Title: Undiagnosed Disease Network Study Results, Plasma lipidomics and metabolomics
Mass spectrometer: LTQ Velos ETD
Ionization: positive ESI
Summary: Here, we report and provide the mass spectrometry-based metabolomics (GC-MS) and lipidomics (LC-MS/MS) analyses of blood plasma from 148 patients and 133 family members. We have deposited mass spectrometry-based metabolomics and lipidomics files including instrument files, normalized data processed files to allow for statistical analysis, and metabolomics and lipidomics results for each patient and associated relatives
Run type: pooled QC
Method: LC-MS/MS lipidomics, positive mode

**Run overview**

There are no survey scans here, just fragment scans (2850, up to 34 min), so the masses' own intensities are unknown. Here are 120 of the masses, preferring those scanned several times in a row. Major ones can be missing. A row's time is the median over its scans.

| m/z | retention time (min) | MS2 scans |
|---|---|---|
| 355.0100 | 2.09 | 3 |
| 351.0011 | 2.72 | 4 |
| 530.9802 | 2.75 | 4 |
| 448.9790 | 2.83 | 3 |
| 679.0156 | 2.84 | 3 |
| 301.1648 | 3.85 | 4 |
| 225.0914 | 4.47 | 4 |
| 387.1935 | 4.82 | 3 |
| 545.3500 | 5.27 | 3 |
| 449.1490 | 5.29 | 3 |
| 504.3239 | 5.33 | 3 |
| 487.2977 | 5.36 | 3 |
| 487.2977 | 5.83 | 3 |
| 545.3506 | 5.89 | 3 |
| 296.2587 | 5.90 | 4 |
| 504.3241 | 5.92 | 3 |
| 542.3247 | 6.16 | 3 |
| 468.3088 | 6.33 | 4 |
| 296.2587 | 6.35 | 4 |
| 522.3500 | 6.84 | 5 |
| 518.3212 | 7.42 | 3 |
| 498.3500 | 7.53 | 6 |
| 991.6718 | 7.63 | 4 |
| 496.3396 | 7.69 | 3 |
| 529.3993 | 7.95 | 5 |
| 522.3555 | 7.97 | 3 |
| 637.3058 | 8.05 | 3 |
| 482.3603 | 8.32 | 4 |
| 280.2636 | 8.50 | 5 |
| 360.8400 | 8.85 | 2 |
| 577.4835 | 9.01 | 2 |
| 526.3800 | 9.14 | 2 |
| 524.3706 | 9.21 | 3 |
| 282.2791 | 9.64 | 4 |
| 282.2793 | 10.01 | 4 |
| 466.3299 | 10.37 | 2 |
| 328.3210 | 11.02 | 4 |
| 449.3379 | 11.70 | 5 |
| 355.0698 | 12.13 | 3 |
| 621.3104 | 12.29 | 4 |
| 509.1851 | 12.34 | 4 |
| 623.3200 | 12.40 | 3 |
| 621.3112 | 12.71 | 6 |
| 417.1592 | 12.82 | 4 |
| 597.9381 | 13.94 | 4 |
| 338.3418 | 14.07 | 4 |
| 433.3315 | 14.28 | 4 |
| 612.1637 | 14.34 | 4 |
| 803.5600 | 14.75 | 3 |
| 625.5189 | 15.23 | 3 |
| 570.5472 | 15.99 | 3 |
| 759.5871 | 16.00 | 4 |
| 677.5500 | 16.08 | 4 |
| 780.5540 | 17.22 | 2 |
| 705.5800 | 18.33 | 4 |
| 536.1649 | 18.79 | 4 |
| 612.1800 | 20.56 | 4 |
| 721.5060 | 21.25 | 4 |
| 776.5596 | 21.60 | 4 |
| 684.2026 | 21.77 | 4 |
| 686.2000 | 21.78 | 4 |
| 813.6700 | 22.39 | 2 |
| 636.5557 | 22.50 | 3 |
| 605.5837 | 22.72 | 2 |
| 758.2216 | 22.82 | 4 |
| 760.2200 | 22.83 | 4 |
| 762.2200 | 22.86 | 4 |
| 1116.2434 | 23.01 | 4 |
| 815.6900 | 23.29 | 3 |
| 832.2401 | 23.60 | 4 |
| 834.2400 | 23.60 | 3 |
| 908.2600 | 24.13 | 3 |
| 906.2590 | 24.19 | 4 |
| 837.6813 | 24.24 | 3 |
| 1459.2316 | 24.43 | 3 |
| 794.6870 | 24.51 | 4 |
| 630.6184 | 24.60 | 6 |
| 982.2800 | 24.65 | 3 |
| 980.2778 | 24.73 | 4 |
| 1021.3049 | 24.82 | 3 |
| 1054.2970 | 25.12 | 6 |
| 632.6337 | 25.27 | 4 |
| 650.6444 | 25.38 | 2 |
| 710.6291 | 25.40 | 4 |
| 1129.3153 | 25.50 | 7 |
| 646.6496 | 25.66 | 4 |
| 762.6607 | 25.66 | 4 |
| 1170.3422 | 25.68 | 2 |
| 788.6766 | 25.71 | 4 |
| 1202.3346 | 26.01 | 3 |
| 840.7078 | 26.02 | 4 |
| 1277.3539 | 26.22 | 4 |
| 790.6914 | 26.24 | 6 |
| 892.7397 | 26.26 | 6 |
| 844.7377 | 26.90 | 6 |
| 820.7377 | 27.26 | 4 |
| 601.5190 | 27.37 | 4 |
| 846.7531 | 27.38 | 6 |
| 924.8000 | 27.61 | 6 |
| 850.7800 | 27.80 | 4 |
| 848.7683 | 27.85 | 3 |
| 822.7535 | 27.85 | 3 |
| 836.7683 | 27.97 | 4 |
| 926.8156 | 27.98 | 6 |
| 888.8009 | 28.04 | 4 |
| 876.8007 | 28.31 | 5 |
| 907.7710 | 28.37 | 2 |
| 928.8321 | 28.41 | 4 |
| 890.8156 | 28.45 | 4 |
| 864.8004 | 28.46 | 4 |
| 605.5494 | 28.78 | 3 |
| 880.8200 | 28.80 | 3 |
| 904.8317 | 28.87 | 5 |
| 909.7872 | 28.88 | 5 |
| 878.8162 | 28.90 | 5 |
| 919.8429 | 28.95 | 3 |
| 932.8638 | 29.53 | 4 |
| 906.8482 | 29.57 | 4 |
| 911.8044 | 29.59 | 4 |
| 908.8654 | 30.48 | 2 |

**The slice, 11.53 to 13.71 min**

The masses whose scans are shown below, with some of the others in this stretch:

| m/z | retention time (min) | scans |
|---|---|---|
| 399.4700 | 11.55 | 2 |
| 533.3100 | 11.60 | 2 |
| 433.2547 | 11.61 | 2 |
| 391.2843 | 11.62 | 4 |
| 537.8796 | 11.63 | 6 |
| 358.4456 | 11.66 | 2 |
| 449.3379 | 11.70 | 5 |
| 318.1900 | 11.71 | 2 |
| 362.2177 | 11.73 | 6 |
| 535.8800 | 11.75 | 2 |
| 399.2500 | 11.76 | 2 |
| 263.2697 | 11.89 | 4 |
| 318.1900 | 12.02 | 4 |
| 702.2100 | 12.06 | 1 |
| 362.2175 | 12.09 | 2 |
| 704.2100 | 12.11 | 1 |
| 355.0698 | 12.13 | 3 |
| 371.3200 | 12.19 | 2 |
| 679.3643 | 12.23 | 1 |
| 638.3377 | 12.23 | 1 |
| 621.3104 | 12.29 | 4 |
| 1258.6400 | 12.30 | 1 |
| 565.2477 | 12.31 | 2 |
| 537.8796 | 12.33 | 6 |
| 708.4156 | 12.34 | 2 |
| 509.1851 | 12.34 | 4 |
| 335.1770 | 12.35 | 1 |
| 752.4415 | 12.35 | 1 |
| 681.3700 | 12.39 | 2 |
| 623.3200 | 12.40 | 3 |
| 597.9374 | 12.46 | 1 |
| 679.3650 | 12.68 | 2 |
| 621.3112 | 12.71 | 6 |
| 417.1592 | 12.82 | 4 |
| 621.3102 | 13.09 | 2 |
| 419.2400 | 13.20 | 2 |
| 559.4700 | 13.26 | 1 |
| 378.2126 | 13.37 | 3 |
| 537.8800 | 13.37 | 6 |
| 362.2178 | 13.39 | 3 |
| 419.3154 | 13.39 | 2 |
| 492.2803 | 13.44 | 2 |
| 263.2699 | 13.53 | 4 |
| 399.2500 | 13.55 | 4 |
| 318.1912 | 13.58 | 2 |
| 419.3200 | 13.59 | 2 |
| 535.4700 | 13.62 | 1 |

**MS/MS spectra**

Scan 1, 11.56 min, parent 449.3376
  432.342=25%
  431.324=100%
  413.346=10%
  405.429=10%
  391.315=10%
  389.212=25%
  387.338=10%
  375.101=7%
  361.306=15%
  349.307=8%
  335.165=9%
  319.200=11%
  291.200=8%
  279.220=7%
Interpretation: Ion formula probably C26H45N2O4+. A better scan would help confirm this.

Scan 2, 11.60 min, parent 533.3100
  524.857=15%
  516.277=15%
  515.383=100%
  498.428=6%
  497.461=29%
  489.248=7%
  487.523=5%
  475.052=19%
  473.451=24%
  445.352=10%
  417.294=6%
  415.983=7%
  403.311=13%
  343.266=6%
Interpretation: Ion formula probably C30H45O8+. A better scan would help confirm this.

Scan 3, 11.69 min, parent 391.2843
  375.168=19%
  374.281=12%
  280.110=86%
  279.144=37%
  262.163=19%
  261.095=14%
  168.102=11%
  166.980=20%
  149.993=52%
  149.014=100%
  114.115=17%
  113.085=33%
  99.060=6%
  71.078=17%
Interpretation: Ion formula probably C24H39O4+. A better scan would help confirm this. Some main peaks are unassigned, so the spectrum may be mixed.

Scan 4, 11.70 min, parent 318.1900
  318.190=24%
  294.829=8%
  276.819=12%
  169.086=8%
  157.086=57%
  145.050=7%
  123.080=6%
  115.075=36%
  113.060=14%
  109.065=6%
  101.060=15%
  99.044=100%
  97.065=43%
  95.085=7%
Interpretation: Ion C15H28NO6+, likely [M+NH4]+ of C15H24O6; structure open. Estimated probability 0.92.
Assigned peaks: 95.085 = C7H11+ | 97.065 = C6H9O+ | 99.044 = C5H7O2+ | 101.060 = C5H9O2+ | 109.065 = C7H9O+ | 113.060 = C6H9O2+ | 115.075 = C6H11O2+ | 123.080 = C8H11O+ | 145.050 = C6H9O4+ | 157.086 = C8H13O3+ | 169.086 = C9H13O3+ | 318.190 = C15H28NO6+ (precursor)

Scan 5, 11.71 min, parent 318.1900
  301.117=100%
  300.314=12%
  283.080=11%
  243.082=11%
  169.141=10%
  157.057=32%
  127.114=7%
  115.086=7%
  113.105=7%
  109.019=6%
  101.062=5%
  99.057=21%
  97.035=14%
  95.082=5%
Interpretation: Ion formula C15H28NO6+; adduct and structure open. A better scan would help confirm this. Some main peaks are unassigned, so the spectrum may be mixed.

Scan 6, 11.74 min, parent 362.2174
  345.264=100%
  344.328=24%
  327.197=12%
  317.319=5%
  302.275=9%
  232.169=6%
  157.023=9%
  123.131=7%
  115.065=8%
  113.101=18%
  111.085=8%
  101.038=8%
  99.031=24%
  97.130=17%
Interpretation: Ion formula C17H32NO7+; adduct and structure open. A better scan would help confirm this.

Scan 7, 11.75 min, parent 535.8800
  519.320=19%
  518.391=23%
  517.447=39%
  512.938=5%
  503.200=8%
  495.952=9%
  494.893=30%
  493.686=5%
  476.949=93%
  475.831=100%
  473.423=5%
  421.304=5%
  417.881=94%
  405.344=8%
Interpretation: Likely inorganic or metal-containing ion. A better scan would help confirm this. Estimated probability 0.78.

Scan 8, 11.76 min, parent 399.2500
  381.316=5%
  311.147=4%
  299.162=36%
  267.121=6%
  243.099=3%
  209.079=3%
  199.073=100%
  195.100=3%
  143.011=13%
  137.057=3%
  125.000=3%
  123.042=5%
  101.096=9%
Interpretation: Tentative: Tri(butoxyethyl)phosphate (C18H39O7P, [M+H]+), CCCCOCCOP(=O)(OCCOCCCC)OCCOCCCC, or a close isomer. Belongs to Organic acids and derivatives > Organic phosphoric acids and derivatives.
Assigned peaks: 101.096 = C6H13O+ | 125.000 = C2H6O4P+ | 143.011 = C2H8O5P+ | 199.073 = C6H16O5P+ | 243.099 = C8H20O6P+ | 299.162 = C12H28O6P+

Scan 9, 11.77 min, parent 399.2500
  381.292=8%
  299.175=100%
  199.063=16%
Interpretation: Ion formula C18H40O7P+; adduct and structure open. A better scan would help confirm this.

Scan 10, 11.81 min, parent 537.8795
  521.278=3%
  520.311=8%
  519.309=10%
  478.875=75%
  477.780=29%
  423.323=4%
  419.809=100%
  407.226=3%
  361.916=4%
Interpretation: Likely inorganic or metal-containing ion. Estimated probability 0.80.

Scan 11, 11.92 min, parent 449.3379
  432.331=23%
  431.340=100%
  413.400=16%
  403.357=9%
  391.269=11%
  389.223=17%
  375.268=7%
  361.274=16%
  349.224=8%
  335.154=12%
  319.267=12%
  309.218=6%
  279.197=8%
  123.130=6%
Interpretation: Ion formula probably C26H45N2O4+. A better scan would help confirm this.

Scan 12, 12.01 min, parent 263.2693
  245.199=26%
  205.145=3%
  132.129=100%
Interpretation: Ion formula probably C14H35N2O2+. A better scan would help confirm this. Some main peaks are unassigned, so the spectrum may be mixed.

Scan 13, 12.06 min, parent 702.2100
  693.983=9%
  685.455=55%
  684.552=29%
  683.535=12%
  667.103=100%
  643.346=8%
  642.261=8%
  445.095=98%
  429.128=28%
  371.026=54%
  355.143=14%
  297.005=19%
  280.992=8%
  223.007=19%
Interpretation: Likely siloxane background ion. A better scan would help confirm this. Estimated probability 0.84.

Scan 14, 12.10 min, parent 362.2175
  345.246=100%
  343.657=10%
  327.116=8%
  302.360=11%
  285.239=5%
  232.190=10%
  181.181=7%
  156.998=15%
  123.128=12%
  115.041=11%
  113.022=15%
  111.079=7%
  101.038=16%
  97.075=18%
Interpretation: Ion formula C17H32NO7+; adduct and structure open. A better scan would help confirm this.

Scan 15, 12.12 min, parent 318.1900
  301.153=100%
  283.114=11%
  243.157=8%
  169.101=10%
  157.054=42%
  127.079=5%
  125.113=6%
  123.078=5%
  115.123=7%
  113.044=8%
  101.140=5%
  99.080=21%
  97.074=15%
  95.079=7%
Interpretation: Ion formula C15H28NO6+; adduct and structure open. A better scan would help confirm this.

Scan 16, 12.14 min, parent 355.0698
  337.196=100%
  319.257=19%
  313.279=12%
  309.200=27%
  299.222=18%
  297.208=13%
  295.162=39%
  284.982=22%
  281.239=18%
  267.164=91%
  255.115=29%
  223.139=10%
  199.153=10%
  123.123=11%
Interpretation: Likely siloxane background ion. A better scan would help confirm this. Estimated probability 0.93.

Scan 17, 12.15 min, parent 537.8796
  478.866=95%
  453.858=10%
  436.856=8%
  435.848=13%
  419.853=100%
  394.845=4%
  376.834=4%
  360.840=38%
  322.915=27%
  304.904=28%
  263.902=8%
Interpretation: Likely inorganic or metal-containing ion. Estimated probability 0.80.

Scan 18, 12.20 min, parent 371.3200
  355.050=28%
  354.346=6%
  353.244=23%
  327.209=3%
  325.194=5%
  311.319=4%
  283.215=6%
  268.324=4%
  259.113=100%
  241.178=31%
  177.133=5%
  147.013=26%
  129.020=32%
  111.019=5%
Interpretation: Likely siloxane background ion. A better scan would help confirm this. Estimated probability 0.93.

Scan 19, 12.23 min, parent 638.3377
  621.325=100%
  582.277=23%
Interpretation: Ion formula probably C33H54NO7P2+. This ion alone may not settle the call. Some main peaks are unassigned, so the spectrum may be mixed.

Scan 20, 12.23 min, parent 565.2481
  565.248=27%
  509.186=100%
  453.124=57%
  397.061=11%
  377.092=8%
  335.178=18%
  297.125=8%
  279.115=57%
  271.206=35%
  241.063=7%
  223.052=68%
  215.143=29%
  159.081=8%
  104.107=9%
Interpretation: Ion formula probably C29H43O7P2+. Estimated probability 0.58.
Assigned peaks: 159.081 = C11H11O+ | 215.143 = C15H19O+ | 223.052 = C11H12O3P+ | 241.063 = C11H14O4P+ | 271.206 = C19H27O+ | 279.115 = C15H20O3P+ | 297.125 = C15H22O4P+ | 335.178 = C19H28O3P+ | 377.092 = C15H23O7P2+ | 397.061 = C17H19O7P2+ | 453.124 = C21H27O7P2+ | 509.186 = C25H35O7P2+ (C4H8 lost) | 565.248 = C29H43O7P2+ (precursor)

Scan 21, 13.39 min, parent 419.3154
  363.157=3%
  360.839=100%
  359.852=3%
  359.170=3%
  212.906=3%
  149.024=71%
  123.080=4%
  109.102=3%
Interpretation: Ion C26H43O4+, likely [M+H]+ of C26H42O4; structure open.

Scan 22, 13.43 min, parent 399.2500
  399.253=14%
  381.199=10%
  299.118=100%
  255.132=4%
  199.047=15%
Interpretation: Ion formula C18H40O7P+; adduct and structure open. A better scan would help confirm this. Some main peaks are unassigned, so the spectrum may be mixed.

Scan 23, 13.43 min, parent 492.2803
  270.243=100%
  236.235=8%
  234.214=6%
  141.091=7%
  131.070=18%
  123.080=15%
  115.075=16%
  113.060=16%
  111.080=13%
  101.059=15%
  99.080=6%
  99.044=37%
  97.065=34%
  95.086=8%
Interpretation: By mass alone: 141.091 C8H13O2+, 131.070 C6H11O3+, 115.075 C6H11O2+, 113.060 C6H9O2+, 111.080 C7H11O+, 99.044 C5H7O2+, 95.086 C7H11+. No formula scored well. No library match.

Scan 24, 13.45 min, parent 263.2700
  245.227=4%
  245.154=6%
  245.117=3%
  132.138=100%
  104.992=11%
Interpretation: Ion formula probably C14H35N2O2+. Estimated probability 0.74.
Assigned peaks: 132.138 = C7H18NO+

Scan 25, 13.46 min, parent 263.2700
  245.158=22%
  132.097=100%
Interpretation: Ion formula probably C14H35N2O2+. A better scan would help confirm this. Some main peaks are unassigned, so the spectrum may be mixed.

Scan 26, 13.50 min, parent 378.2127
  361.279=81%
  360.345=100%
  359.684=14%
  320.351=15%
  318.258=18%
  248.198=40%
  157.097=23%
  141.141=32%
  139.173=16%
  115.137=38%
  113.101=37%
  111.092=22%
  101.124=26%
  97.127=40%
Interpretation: Ion formula probably C17H32NO8+. A better scan would help confirm this.

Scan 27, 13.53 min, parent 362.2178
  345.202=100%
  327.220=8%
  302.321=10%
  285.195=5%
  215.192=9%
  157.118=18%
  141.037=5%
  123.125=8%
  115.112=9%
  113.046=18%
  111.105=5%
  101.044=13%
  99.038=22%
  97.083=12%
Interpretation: Ion formula C17H32NO7+; adduct and structure open. A better scan would help confirm this.

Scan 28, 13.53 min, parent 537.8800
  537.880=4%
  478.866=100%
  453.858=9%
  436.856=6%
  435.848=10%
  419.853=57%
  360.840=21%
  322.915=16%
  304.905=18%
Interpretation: Likely inorganic or metal-containing ion. Estimated probability 0.80.

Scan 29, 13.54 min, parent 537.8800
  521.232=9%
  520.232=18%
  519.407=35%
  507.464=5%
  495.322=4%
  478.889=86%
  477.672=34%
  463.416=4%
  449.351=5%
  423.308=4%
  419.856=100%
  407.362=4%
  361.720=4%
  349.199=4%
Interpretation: Likely inorganic or metal-containing ion. A better scan would help confirm this. Estimated probability 0.78.

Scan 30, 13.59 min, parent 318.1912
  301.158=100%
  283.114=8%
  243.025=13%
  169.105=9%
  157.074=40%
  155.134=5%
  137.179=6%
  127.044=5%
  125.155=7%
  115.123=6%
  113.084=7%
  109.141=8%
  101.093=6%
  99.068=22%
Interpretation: Ion formula C15H28NO6+; adduct and structure open. A better scan would help confirm this.

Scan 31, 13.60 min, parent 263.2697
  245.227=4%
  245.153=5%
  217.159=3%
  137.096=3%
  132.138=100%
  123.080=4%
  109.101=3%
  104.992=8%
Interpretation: Ion formula probably C14H35N2O2+. Estimated probability 0.74.
Assigned peaks: 132.138 = C7H18NO+

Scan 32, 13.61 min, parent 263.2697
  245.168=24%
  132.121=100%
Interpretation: Ion formula probably C14H35N2O2+. A better scan would help confirm this. Some main peaks are unassigned, so the spectrum may be mixed.

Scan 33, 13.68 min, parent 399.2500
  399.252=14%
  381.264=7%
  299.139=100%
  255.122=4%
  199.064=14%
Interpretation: Ion formula C18H40O7P+; adduct and structure open. A better scan would help confirm this. Some main peaks are unassigned, so the spectrum may be mixed.

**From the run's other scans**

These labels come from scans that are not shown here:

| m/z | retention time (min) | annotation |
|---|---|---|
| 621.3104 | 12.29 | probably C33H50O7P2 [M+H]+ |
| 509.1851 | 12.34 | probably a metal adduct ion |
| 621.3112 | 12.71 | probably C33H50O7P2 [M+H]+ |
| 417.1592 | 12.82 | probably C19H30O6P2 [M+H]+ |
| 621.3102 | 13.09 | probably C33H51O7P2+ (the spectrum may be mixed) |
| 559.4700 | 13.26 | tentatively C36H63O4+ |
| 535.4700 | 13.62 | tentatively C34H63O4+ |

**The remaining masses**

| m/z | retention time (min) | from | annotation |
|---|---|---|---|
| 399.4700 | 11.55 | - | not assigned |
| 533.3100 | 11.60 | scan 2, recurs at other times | tentatively C30H45O8+ (perhaps background, or a peak's tail) |
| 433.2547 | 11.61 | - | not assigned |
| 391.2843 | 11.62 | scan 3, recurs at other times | tentatively C24H39O4+ (the spectrum may be mixed) (perhaps background, or a peak's tail) |
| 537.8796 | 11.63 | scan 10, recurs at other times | probably an inorganic or metal-containing ion (perhaps background, or a peak's tail) |
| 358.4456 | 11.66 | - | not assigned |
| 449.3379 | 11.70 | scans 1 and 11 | tentatively C26H45N2O4+ |
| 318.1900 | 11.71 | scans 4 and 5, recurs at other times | probably C15H24O6 [M+NH4]+ (perhaps background, or a peak's tail) |
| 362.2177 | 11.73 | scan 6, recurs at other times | probably C17H32NO7+ (perhaps background, or a peak's tail) |
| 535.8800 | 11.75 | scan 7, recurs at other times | probably an inorganic or metal-containing ion (perhaps background, or a peak's tail) |
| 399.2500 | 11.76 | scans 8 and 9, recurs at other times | tentatively Tri(butoxyethyl)phosphate or an isomer, C18H39O7P [M+H]+, usually a lab contaminant (perhaps background, or a peak's tail) |
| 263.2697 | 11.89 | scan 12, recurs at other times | tentatively C14H35N2O2+ (the spectrum may be mixed) (perhaps background, or a peak's tail) |
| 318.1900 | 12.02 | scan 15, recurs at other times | probably C15H28NO6+ (perhaps background, or a peak's tail) |
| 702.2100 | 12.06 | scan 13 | probably a siloxane background ion |
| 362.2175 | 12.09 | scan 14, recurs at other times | probably C17H32NO7+ (perhaps background, or a peak's tail) |
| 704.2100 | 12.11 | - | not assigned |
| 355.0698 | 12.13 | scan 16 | probably a siloxane background ion |
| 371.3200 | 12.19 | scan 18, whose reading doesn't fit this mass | not assigned |
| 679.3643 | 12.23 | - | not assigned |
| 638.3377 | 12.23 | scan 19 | tentatively C33H54NO7P2+ (the spectrum may be mixed) |
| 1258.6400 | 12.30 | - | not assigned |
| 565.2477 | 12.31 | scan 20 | tentatively C29H43O7P2+ |
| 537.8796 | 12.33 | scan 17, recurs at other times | probably an inorganic or metal-containing ion (perhaps background, or a peak's tail) |
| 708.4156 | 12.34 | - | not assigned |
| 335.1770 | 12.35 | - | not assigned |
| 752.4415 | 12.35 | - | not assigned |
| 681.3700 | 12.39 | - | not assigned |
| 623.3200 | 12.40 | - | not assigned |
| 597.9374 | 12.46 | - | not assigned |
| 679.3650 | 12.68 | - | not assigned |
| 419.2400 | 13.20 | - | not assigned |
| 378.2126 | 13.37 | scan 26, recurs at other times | tentatively C17H32NO8+ (perhaps background, or a peak's tail) |
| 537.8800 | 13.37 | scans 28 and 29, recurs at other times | probably an inorganic or metal-containing ion (perhaps background, or a peak's tail) |
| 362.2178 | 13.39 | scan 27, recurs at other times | probably C17H32NO7+ (perhaps background, or a peak's tail) |
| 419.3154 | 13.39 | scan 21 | probably C26H42O4 [M+H]+ |
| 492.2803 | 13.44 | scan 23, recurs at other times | not assigned (perhaps background, or a peak's tail) |
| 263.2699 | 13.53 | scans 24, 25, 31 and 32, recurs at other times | tentatively C14H35N2O2+ (perhaps background, or a peak's tail) |
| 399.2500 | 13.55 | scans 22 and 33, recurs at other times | probably C18H40O7P+ (the spectrum may be mixed) (perhaps background, or a peak's tail) |
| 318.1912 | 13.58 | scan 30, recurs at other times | probably C15H28NO6+ (perhaps background, or a peak's tail) |
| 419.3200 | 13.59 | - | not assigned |